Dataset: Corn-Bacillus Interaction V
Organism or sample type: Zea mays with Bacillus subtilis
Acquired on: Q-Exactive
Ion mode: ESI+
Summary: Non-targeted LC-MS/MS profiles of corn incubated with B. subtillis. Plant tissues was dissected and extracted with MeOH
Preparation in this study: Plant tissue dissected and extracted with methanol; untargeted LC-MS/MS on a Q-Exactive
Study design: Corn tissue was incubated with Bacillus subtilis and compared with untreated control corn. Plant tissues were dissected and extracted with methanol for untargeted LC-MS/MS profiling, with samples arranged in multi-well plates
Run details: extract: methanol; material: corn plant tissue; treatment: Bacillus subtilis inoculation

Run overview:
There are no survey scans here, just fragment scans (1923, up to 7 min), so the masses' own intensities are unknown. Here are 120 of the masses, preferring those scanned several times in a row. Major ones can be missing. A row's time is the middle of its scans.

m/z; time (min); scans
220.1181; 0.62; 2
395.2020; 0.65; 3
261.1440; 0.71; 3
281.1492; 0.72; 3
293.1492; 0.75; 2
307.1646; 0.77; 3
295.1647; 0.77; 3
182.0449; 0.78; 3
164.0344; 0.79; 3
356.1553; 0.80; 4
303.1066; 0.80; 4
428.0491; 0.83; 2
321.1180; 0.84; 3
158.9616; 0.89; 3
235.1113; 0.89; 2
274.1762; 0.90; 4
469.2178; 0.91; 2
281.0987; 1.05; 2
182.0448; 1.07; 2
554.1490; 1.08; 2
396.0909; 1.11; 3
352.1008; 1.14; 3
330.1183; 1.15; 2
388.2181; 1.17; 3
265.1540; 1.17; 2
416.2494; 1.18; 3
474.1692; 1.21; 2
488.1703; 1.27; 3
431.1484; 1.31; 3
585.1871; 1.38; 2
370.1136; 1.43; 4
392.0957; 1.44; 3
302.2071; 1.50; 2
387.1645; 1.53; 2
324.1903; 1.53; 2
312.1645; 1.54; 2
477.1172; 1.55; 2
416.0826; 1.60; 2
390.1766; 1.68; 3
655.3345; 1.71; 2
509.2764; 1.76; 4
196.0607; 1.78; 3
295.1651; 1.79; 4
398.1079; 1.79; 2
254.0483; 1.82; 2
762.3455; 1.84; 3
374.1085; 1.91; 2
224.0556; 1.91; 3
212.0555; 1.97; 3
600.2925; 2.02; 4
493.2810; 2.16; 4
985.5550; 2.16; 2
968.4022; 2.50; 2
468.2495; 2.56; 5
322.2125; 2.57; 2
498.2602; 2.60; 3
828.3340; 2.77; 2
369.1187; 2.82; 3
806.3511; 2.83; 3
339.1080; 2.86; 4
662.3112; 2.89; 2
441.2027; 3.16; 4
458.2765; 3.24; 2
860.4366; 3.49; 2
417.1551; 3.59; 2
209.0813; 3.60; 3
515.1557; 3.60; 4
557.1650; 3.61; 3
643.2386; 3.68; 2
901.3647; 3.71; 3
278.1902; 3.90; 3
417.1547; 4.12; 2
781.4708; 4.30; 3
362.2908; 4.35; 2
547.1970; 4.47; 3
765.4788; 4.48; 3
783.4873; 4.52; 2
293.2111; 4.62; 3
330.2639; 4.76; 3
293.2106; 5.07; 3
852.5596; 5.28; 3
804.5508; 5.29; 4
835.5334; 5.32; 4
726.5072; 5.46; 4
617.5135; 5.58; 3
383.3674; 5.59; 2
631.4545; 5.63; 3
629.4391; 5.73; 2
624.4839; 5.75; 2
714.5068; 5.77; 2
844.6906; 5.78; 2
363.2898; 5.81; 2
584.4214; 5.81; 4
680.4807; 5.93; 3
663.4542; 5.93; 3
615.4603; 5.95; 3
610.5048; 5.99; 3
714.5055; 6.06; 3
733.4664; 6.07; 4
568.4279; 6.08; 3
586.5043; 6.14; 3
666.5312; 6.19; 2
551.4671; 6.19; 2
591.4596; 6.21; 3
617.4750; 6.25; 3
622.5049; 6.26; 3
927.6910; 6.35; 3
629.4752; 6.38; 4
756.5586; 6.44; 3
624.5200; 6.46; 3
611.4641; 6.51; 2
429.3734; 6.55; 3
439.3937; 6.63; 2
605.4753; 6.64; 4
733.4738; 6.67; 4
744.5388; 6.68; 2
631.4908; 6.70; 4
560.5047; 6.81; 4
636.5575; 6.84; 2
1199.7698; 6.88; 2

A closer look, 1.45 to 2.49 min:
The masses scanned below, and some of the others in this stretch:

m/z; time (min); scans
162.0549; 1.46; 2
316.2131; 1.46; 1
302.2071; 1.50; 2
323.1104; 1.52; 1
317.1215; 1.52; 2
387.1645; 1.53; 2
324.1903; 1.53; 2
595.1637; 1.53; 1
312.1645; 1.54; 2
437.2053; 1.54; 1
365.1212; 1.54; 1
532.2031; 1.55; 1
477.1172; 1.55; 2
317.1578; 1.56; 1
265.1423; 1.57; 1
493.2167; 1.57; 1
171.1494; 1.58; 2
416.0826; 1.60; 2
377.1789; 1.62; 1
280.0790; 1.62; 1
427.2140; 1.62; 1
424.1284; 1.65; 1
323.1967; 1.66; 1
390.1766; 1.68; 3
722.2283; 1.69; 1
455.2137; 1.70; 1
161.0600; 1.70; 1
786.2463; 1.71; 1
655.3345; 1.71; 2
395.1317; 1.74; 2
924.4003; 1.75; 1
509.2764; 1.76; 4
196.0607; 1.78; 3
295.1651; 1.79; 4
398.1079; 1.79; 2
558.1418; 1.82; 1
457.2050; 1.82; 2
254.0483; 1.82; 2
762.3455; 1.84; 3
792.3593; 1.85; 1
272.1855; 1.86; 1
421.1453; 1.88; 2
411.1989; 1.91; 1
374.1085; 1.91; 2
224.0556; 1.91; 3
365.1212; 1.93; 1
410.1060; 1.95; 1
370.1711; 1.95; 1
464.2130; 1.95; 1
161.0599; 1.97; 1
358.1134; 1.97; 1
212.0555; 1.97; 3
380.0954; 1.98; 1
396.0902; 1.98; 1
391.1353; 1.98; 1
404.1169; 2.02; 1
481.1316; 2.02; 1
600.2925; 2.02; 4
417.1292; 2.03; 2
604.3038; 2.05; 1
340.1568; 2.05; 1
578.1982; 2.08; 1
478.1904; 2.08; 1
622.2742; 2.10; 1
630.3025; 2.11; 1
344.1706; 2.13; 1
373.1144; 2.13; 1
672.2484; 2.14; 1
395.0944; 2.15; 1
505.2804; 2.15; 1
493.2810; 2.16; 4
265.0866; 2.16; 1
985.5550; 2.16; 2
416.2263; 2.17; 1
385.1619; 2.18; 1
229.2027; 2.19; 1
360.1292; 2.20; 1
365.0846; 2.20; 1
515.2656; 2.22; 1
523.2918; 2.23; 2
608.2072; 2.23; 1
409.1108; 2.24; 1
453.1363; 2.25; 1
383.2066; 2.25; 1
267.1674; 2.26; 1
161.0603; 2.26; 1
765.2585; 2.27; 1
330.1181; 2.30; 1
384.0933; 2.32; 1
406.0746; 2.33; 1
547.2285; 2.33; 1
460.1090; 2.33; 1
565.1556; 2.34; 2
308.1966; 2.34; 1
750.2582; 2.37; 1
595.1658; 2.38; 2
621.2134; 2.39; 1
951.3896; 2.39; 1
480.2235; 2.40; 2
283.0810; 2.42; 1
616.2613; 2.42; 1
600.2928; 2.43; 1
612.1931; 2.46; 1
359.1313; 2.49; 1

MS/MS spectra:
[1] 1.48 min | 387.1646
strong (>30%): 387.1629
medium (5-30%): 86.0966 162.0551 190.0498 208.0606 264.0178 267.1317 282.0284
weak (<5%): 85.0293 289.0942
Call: By mass alone: 86.0966 C5H12N+, 85.0293 C4H5O2+. Possible markers: 86.0966 (leucine or isoleucine immonium).

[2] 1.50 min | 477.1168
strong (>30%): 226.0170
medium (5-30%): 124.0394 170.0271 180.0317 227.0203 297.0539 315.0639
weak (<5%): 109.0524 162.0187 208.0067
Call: C18H25N2O11S+; most likely C18H24N2O11S as [M+H]+. No structure assigned.
Annotated peaks:
  315.0639 C12H15N2O6S+
  297.0539 C12H13N2O5S+
  226.0170 C9H8NO4S+
  208.0067 C9H6NO3S+
  170.0271 C7H8NO2S+
  124.0394 C6H6NO2+

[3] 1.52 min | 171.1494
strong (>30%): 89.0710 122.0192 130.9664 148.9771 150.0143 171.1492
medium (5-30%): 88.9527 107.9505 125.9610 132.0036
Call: Best ion formula, uncertain: C9H19N2O+. Possibly formed in the source. Much of the strong signal is not assigned to this ion.

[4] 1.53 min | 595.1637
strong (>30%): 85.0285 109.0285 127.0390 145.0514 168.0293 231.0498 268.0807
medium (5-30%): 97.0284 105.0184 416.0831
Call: By mass alone: 105.0184 C3H5O4+, 85.0285 C4H5O2+.

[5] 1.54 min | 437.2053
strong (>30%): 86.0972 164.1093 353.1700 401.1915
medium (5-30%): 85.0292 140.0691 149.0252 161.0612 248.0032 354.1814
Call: By mass alone: 86.0972 C5H12N+, 85.0292 C4H5O2+. Possible markers: 86.0972 (leucine or isoleucine immonium).

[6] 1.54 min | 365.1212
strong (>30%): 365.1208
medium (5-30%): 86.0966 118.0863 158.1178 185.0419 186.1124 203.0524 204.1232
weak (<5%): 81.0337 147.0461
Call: By mass alone: 158.1178 C8H16NO2+, 118.0863 C5H12NO2+, 86.0966 C5H12N+, 81.0337 C5H5O+. Possible markers: 86.0966 (leucine or isoleucine immonium).

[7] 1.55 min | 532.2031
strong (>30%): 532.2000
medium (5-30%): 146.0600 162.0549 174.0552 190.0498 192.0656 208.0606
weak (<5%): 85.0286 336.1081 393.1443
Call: Ranked ion formulas (unconfirmed): C23H34NO13+, score 0.80. If C23H34NO13+: assigned ions: 336.1081 C16H18NO7+, 208.0606 C10H10NO4+, 192.0656 C10H10NO3+, 190.0498 C10H8NO3+, 174.0552 C10H8NO2+, 162.0549 C9H8NO2+, 85.0286 C4H5O2+.

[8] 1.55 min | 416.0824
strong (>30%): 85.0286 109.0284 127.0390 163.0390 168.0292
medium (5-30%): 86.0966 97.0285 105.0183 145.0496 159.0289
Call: C16H18NO12+; most likely C16H17NO12 as [M+H]+. No structure assigned.
Annotated peaks:
  168.0292 C7H6NO4+
  163.0390 C9H7O3+
  159.0289 C6H7O5+
  145.0496 C6H9O4+
  127.0390 C6H7O3+
  109.0284 C6H5O2+
  105.0183 C3H5O4+
  97.0285 C5H5O2+
  86.0966 C5H12N+
  85.0286 C4H5O2+

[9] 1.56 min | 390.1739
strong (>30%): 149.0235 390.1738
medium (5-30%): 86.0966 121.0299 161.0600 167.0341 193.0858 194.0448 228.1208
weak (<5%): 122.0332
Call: [M+NH4]+ of C17H24O9; a weak lead is Syringin, COc1cc(C=CCO)cc(OC)c1OC1OC(CO)C(O)C(O)C1O or something close to it.
Annotated peaks:
  390.1738 precursor
  194.0448 C9H8NO4+
  193.0858 C11H13O3+
  167.0341 C8H7O4+
  161.0600 C10H9O2+
  149.0235 C8H5O3+

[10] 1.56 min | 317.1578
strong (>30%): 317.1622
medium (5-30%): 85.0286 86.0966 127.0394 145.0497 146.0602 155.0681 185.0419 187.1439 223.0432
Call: By mass alone: 86.0966 C5H12N+, 85.0286 C4H5O2+. Possible markers: 86.0966 (leucine or isoleucine immonium).

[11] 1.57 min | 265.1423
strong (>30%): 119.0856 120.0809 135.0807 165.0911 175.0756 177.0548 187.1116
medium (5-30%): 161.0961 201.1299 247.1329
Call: Neutral losses: H2O to 247.1329, C6H10O4 to 119.0856. By mass alone: 135.0807 C9H11O+, 120.0809 C8H10N+, 119.0856 C9H11+. Possible markers: 120.0809 (phenylalanine immonium).

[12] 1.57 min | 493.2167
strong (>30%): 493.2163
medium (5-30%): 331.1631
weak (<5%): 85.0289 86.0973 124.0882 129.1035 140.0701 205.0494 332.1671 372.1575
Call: Neutral losses: C6H10O5 to 331.1631. By mass alone: 85.0289 C4H5O2+.

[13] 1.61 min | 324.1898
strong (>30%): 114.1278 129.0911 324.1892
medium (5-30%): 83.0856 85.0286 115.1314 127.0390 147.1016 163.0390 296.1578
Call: Best ion formula, uncertain: C14H27N3NaO4+. The call may need more than this one scan.
Annotated peaks:
  324.1892 precursor
  296.1578 C12H23N3NaO4+ (loss of C2H4)
  163.0390 C9H7O3+
  147.1016 C7H15O3+
  129.0911 C7H13O2+
  127.0390 C6H7O3+
  114.1278 C7H16N+
  85.0286 C4H5O2+
  83.0856 C6H11+

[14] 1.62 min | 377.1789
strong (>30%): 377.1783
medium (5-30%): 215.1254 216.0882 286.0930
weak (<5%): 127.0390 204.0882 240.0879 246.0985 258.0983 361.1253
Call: Best ion formula, uncertain: C15H30NaO9+. This scan alone may not settle the call.

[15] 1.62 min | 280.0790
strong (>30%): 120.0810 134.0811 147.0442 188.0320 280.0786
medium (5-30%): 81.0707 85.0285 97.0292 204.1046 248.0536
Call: Best ion formula, uncertain: C11H15NNaO6+. This scan alone may not settle the call.
Annotated peaks:
  280.0786 precursor
  248.0536 C10H11NNaO5+ (loss of CH4O)
  188.0320 C8H7NNaO3+ (loss of C3H8O3)
  147.0442 C9H7O2+
  134.0811 C5H12NO3+
  120.0810 C8H10N+
  97.0292 C5H5O2+
  85.0285 C4H5O2+
  81.0707 C6H9+

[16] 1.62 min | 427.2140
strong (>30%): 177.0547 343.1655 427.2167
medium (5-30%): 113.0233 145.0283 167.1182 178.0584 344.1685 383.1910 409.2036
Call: Neutral losses: H2O to 409.2036. By mass alone: 113.0233 C5H5O3+.

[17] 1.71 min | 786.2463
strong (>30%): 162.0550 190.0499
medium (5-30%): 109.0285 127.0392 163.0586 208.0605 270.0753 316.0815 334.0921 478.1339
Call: Best ion formula, uncertain: C34H44NO20+.
Annotated peaks:
  478.1339 C22H24NO11+
  334.0921 C16H16NO7+
  316.0815 C16H14NO6+
  270.0753 C15H12NO4+
  208.0605 C10H10NO4+
  190.0499 C10H8NO3+
  162.0550 C9H8NO2+
  127.0392 C6H7O3+
  109.0285 C6H5O2+

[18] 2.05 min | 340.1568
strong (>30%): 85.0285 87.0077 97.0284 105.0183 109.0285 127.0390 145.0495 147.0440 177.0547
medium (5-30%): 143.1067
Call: By mass alone: 105.0183 C3H5O4+, 87.0077 C3H3O3+, 85.0285 C4H5O2+. Ranked ion formulas (unconfirmed): C17H26NO4S+, score 0.11.

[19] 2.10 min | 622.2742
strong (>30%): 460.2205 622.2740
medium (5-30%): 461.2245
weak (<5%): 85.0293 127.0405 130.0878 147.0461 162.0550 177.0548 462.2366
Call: C31H41N3NaO9+; most likely C31H41N3O9 as [M+Na]+. No structure assigned.
Possible structures for C31H41N3O9 [M+Na]+ (probability):
  O=C1CC(c2ccc(OC3OC(CO)C(O)C(O)C3O)cc2)NCCCCN(C(=O)C=Cc2ccc(O)cc2)CCCN1 (in silico) (0.09)
  NCCCNCCCC(C(=O)C=Cc1ccc(O)cc1)N(C(=O)C=Cc1ccc(O)cc1)C1OC(CO)C(O)C(O)C1O (0.09)
  O=C(C=Cc1ccc(O)cc1)NCCCCNCCCNC(=O)C=Cc1ccc(OC2OC(CO)C(O)C(O)C2O)cc1 (in silico) (0.03)
  O=C(C=Cc1ccc(OC2OC(CO)C(O)C(O)C2O)cc1)NCCCCNCCCNC(=O)C=Cc1ccc(O)cc1 (in silico) (0.03)
  none of these (0.76)
Annotated peaks:
  622.2740 precursor
  460.2205 C25H31N3NaO4+
  177.0548 C10H9O3+
  162.0550 C9H8NO2+
  85.0293 C4H5O2+

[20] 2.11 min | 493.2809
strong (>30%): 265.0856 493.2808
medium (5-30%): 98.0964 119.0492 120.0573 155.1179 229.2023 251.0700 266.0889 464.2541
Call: [M+H]+ of C28H36N4O4; a weak lead is O=C1C2c3cc(ccc3OC2c2ccc(O)cc2)C2CC(O)=NCCCN1CCCCNCCCN2 or something close to it. Likely class: 2-arylbenzofuran flavonoids.
Possible structures for C28H36N4O4 [M+H]+ (probability):
  O=C1C2c3cc(ccc3OC2c2ccc(O)cc2)C2CC(O)=NCCCN1CCCCNCCCN2 (0.35)
  O=C1CC2NCCCNCCCCN(CCCN1)C(=O)C=Cc1ccc(O)c(c1)Oc1ccc2cc1 (0.12)
  O=C1CC2NCCCNCCCCN(CCCN1)C(=O)C1c3c(cccc32)OC1c1ccc(O)cc1 (0.11)
  O=C1CC2NCCCCNCCCN(CCCN1)C(=O)C1c3cc2ccc3OC1c1ccc(O)cc1 (0.06)
  none of these (0.36)
Annotated peaks:
  493.2808 precursor
  464.2541 C27H34N3O4+ (loss of CH3N)
  265.0856 C17H13O3+
  251.0700 C16H11O3+
  229.2023 C11H25N4O+
  155.1179 C8H15N2O+
  120.0573 C8H8O+•
  119.0492 C8H7O+
  98.0964 C6H12N+

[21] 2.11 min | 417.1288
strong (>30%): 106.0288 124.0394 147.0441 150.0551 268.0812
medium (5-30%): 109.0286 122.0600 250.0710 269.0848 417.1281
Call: Ranked ion formulas (unconfirmed): C20H21N2O8+, score 0.61. The first would be C20H20N2O8 as [M+H]+. If C20H21N2O8+: assigned product ions: 268.0812 C12H14NO6+, 250.0710 C12H12NO5+, 150.0551 C8H8NO2+, 147.0441 C9H7O2+, 124.0394 C6H6NO2+, 122.0600 C7H8NO+, 109.0286 C6H5O2+, 106.0288 C6H4NO+.

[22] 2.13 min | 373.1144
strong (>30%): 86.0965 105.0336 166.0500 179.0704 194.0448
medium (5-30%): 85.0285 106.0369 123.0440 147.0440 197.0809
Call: By mass alone: 86.0965 C5H12N+, 85.0285 C4H5O2+. Possible markers: 86.0965 (leucine or isoleucine immonium). Ranked ion formulas (unconfirmed): C17H17N4O6+, score 0.49.

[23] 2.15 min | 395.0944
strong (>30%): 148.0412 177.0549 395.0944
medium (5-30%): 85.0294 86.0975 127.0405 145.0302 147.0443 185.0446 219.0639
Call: Neutral losses: C6H8O6 to 219.0639. By mass alone: 85.0294 C4H5O2+.

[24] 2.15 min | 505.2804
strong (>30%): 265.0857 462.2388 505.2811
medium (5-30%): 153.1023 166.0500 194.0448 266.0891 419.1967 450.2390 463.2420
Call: Best ion formula, uncertain: C29H37N4O4+.
Annotated peaks:
  505.2811 precursor
  462.2388 C27H32N3O4+ (loss of C2H5N)
  450.2390 C26H32N3O4+ (loss of C3H5N)
  419.1967 C25H27N2O4+ (loss of C4H10N2)
  265.0857 C17H13O3+
  194.0448 C9H8NO4+
  166.0500 C8H8NO3+
  153.1023 C8H13N2O+

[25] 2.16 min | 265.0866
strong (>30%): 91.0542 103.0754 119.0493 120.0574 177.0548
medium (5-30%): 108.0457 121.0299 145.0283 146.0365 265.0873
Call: By mass alone: 91.0542 C7H7+. Possible markers: 91.0542 (benzyl or tropylium).

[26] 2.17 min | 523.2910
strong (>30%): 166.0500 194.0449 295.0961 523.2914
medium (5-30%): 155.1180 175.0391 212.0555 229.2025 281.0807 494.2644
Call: C29H39N4O5+; most likely C29H38N4O5 as [M+H]+. No structure assigned. This scan alone may not settle the call.
Possible structures for C29H38N4O5 [M+H]+ (probability):
  Ephedradine B, COc1cc(C2Oc3ccc4cc3C2C(=O)N2CCCCNCCCNC4CC(O)=NCCC2)ccc1O (0.09)
  COc1cc2cc3c1OC(c1ccc(O)cc1)C3C(=O)N1CCCCNCCCNC2CC(=O)NCCC1 (0.05)
  COc1ccc(C2Oc3c(O)cc4cc3C2C(=O)N2CCCCNCCCNC4CC(=O)NCCC2)cc1 (in silico) (0.04)
  none of these (0.82)
Annotated peaks:
  523.2914 precursor
  494.2644 C28H36N3O5+ (loss of CH3N)
  295.0961 C18H15O4+
  229.2025 C11H25N4O+
  212.0555 C9H10NO5+
  194.0449 C9H8NO4+
  175.0391 C10H7O3+
  166.0500 C8H8NO3+
  155.1180 C8H15N2O+

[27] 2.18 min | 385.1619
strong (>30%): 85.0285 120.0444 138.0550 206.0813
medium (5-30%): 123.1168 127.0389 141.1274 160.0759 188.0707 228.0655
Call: C17H25N2O8+; most likely C17H21NO8 as [M+NH4]+. No structure assigned.
Annotated peaks:
  206.0813 C11H12NO3+
  188.0707 C11H10NO2+
  160.0759 C10H10NO+
  141.1274 C9H17O+
  138.0550 C7H8NO2+
  127.0389 C6H7O3+
  123.1168 C9H15+
  120.0444 C7H6NO+
  85.0285 C4H5O2+

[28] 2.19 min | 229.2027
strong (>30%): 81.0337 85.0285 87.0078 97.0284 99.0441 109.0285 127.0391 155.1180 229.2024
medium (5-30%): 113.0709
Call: The ion is C11H25N4O+. This scan alone may not settle the call.

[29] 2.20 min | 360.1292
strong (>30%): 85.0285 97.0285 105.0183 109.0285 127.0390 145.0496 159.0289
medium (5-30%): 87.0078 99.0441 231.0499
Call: Likely O=C(O)CC(=O)OCC1OC(Oc2ccccc2)C(O)C(O)C1O or a close isomer (C15H18O9, [M+NH4]+).
Annotated peaks:
  231.0499 C9H11O7+
  159.0289 C6H7O5+
  145.0496 C6H9O4+
  127.0390 C6H7O3+
  109.0285 C6H5O2+
  105.0183 C3H5O4+
  99.0441 C5H7O2+
  97.0285 C5H5O2+
  87.0078 C3H3O3+
  85.0285 C4H5O2+

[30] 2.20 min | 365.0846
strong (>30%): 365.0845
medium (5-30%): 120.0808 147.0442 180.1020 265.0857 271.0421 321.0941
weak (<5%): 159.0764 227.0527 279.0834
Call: Comes out with scan 29, and the two masses fit one molecule, C15H18O9, as [M+NH4]+ there and [M+Na]+ here. Going by this scan only: Neutral losses: CO2 to 321.0941, C3H2O3 to 279.0834. By mass alone: 159.0764 C6H11N2O3+, 120.0808 C8H10N+. Possible markers: 120.0808 (phenylalanine immonium).

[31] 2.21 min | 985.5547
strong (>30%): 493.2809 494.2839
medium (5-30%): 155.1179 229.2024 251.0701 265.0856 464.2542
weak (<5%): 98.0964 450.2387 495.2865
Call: Comes out with scan 20, and together they fit one molecule, C28H36N4O4, as [M+H]+ there and [2M+H]+ here. That would make the ion C56H73N8O8+.
Annotated peaks:
  251.0701 C16H11O3+
  229.2024 C11H25N4O+
  155.1179 C8H15N2O+
  98.0964 C6H12N+

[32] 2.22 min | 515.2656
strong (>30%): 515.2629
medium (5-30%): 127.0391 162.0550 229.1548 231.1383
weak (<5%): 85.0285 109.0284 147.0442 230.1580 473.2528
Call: Comes out with scan 20, and the two masses fit one molecule, C28H36N4O4, as [M+H]+ there and [M+Na]+ here. Without that clue: By mass alone: 85.0285 C4H5O2+.

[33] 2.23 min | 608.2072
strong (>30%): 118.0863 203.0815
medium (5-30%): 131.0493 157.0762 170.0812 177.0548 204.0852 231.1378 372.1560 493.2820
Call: By mass alone: 157.0762 C10H9N2+, 118.0863 C5H12NO2+.

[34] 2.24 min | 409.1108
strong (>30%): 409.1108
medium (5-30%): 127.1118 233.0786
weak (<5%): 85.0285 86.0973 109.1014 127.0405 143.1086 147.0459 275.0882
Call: Neutral losses: C6H8O6 to 233.0786. By mass alone: 109.1014 C8H13+, 86.0973 C5H12N+, 85.0285 C4H5O2+.

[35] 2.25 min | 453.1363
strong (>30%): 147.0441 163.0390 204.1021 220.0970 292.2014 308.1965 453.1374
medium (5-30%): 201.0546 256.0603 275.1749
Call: Unknown.

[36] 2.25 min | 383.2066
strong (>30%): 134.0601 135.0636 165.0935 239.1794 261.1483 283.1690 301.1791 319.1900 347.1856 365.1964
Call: C20H31O7+; most likely C20H30O7 as [M+H]+. No structure assigned.
Annotated peaks:
  365.1964 C20H29O6+ (loss of H2O)
  347.1856 C20H27O5+ (loss of 2 H2O)
  319.1900 C19H27O4+ (loss of CH2O2 + H2O)
  301.1791 C19H25O3+
  283.1690 C19H23O2+
  261.1483 C16H21O3+
  239.1794 C18H23+

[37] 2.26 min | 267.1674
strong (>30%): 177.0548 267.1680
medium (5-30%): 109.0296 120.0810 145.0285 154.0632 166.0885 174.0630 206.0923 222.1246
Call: Best ion formula, uncertain: C12H24N2NaO3+. Another ion of the same compound would help confirm this.

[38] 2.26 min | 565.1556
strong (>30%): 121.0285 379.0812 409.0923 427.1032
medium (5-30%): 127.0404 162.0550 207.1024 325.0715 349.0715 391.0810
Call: No confident match or formula.

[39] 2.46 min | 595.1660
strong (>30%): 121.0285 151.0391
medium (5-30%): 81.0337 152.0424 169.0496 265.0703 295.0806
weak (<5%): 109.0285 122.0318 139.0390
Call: The ion is C27H31O15+. Likely class: Tannins.
Annotated peaks:
  295.0806 C14H15O7+
  265.0703 C13H13O6+
  169.0496 C8H9O4+
  151.0391 C8H7O3+
  121.0285 C7H5O2+
  109.0285 C6H5O2+
  81.0337 C5H5O+

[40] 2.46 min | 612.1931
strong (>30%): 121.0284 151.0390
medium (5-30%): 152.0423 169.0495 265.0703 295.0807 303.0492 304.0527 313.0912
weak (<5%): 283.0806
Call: Likely COc1cc2ccc1OC1OC(COC(=O)c3ccc(cc3)OC3OC(COC2=O)C(O)C(O)C3O)C(O)C(O)C1O or a close isomer (C27H30O15, [M+NH4]+). Likely class: Tannins.
Annotated peaks:
  313.0912 C14H17O8+
  303.0492 C15H11O7+
  295.0807 C14H15O7+
  283.0806 C13H15O7+
  265.0703 C13H13O6+
  169.0495 C8H9O4+
  151.0390 C8H7O3+
  121.0284 C7H5O2+

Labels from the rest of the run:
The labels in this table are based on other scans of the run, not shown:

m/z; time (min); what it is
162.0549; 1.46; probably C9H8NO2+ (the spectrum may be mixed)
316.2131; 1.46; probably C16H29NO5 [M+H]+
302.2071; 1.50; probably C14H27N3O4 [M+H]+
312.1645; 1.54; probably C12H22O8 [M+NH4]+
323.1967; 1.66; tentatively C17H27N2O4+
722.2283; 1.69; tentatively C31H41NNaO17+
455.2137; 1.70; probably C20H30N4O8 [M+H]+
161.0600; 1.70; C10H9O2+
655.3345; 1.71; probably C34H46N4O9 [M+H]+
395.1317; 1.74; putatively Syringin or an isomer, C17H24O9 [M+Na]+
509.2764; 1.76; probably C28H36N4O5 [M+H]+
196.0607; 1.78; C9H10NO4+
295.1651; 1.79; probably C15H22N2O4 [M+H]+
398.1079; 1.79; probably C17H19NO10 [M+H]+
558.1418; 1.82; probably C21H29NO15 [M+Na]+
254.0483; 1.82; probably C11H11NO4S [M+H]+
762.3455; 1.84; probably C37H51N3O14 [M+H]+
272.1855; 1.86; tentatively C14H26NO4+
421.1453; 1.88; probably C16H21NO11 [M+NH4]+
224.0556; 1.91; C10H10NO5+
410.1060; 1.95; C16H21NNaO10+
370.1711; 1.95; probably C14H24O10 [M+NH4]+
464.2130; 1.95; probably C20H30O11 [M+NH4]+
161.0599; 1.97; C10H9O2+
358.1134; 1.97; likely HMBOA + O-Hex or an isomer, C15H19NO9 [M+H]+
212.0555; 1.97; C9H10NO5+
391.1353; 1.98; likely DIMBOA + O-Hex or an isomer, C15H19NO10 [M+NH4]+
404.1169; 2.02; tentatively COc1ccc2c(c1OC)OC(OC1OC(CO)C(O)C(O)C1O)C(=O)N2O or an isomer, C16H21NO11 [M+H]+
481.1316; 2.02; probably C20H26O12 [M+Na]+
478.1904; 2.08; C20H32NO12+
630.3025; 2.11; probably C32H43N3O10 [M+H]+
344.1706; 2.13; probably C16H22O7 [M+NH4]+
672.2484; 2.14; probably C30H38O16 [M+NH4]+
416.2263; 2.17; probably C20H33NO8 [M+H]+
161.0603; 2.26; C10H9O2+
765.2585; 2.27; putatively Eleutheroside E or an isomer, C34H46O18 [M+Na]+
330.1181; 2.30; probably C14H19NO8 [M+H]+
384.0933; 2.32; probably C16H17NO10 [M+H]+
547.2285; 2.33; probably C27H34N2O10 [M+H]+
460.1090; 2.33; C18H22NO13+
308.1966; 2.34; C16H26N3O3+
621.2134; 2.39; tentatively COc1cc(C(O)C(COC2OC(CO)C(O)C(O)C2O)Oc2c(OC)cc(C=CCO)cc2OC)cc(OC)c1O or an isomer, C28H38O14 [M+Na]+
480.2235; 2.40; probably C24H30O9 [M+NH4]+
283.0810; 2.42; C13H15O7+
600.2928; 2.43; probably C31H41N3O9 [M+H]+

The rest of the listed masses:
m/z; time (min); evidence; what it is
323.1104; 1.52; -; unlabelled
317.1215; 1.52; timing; probably [M+Na]+ of the molecule that gives 312.1645 (C12H22O8)
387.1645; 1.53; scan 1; unlabelled
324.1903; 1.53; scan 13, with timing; probably [M+Na]+ of the molecule that gives 302.2071 (C14H27N3O4)
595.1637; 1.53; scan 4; unlabelled
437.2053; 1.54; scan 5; unlabelled
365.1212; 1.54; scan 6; unlabelled
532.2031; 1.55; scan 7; unlabelled
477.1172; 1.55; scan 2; probably C18H24N2O11S [M+H]+
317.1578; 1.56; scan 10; unlabelled
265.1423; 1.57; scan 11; unlabelled
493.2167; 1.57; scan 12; unlabelled
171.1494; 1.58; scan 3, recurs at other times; tentatively C9H19N2O+ (the spectrum may be mixed) (perhaps background, or a peak's tail)
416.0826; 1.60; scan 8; probably C16H17NO12 [M+H]+
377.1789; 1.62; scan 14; tentatively C15H30NaO9+
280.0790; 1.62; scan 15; tentatively C11H15NNaO6+
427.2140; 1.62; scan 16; unlabelled
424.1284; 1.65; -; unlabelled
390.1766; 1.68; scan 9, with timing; probably [M+NH4]+ of the molecule that gives 395.1317 (putatively Syringin or an isomer)
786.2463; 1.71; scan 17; tentatively C34H44NO20+
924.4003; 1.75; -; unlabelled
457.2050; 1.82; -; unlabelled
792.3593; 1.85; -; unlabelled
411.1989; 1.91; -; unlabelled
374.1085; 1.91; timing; probably [M+H]+ of the molecule that gives 391.1353 (likely DIMBOA + O-Hex or an isomer)
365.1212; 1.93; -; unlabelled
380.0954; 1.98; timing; probably [M+Na]+ of the molecule that gives 358.1134 (likely HMBOA + O-Hex or an isomer)
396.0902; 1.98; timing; probably [M+Na]+ of the molecule that gives 391.1353 (likely DIMBOA + O-Hex or an isomer)
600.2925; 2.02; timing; probably [M+H]+ of the molecule that gives 622.2742 (C31H41N3O9)
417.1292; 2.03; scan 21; unlabelled
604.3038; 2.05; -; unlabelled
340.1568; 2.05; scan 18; unlabelled
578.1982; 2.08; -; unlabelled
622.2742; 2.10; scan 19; probably C31H41N3O9 [M+Na]+
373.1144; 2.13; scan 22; unlabelled
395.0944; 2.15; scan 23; unlabelled
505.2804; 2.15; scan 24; tentatively C29H37N4O4+
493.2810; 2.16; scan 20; tentatively O=C1C2c3cc(ccc3OC2c2ccc(O)cc2)C2CC(O)=NCCCN1CCCCNCCCN2 or an isomer, C28H36N4O4 [M+H]+
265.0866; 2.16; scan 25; unlabelled
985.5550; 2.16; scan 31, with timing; probably [2M+H]+ of the molecule that gives 493.2810 (C28H36N4O4)
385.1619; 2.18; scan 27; probably C17H21NO8 [M+NH4]+
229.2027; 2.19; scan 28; probably C11H25N4O+
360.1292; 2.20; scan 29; likely O=C(O)CC(=O)OCC1OC(Oc2ccccc2)C(O)C(O)C1O or an isomer, C15H18O9 [M+NH4]+
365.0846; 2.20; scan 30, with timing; probably [M+Na]+ of the molecule that gives 360.1292 (likely O=C(O)CC(=O)OCC1OC(Oc2ccccc2)C(O)C(O)C1O or an isomer)
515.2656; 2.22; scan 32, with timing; probably [M+Na]+ of the molecule that gives 493.2810 (C28H36N4O4)
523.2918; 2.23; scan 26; probably C29H38N4O5 [M+H]+
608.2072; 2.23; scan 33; unlabelled
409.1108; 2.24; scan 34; unlabelled
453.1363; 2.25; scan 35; unlabelled
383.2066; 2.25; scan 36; probably C20H30O7 [M+H]+
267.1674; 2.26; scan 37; tentatively C12H24N2NaO3+
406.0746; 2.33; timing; probably [M+Na]+ of the molecule that gives 384.0933 (C16H17NO10)
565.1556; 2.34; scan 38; unlabelled
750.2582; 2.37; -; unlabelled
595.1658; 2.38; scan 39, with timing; probably [M+H]+ of the molecule that gives 612.1931 (C27H30O15)
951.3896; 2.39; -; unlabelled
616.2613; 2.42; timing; probably [M+NH4]+ of the molecule that gives 621.2134 (C28H38O14)
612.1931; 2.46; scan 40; likely COc1cc2ccc1OC1OC(COC(=O)c3ccc(cc3)OC3OC(COC2=O)C(O)C(O)C3O)C(O)C(O)C1O or an isomer, C27H30O15 [M+NH4]+
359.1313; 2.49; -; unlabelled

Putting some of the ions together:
- At 1.50 min, 2 masses probably come from one molecule, C14H27N3O4: 302.2071 [M+H]+ and 324.1903 [M+Na]+.
- At 1.54 min, 2 masses probably come from one molecule, C12H22O8: 312.1645 [M+NH4]+ and 317.1215 [M+Na]+.
- At 1.74 min, 2 masses probably come from one molecule, putatively Syringin or an isomer (C17H24O9): 395.1317 [M+Na]+ and 390.1766 [M+NH4]+.
- At 1.97 min, 2 masses probably come from one molecule, likely HMBOA + O-Hex or an isomer (C15H19NO9): 358.1134 [M+H]+ and 380.0954 [M+Na]+.
- At 1.98 min, 3 masses probably come from one molecule, likely DIMBOA + O-Hex or an isomer (C15H19NO10): 391.1353 [M+NH4]+, 374.1085 [M+H]+ and 396.0902 [M+Na]+.
- At 2.10 min, 2 masses probably come from one molecule, C31H41N3O9: 622.2742 [M+Na]+ and 600.2925 [M+H]+.
- At 2.16 min, 3 masses probably come from one molecule, tentatively O=C1C2c3cc(ccc3OC2c2ccc(O)cc2)C2CC(O)=NCCCN1CCCCNCCCN2 or an isomer (C28H36N4O4): 493.2810 [M+H]+, 515.2656 [M+Na]+ and 985.5550 [2M+H]+.
- At 2.20 min, 2 masses probably come from one molecule, likely O=C(O)CC(=O)OCC1OC(Oc2ccccc2)C(O)C(O)C1O or an isomer (C15H18O9): 360.1292 [M+NH4]+ and 365.0846 [M+Na]+.
- At 2.32 min, 2 masses probably come from one molecule, C16H17NO10: 384.0933 [M+H]+ and 406.0746 [M+Na]+.
- At 2.39 min, 2 masses probably come from one molecule, tentatively COc1cc(C(O)C(COC2OC(CO)C(O)C(O)C2O)Oc2c(OC)cc(C=CCO)cc2OC)cc(OC)c1O or an isomer (C28H38O14): 621.2134 [M+Na]+ and 616.2613 [M+NH4]+.
- At 2.46 min, 2 masses probably come from one molecule, likely COc1cc2ccc1OC1OC(COC(=O)c3ccc(cc3)OC3OC(COC2=O)C(O)C(O)C3O)C(O)C(O)C1O or an isomer (C27H30O15): 612.1931 [M+NH4]+ and 595.1658 [M+H]+.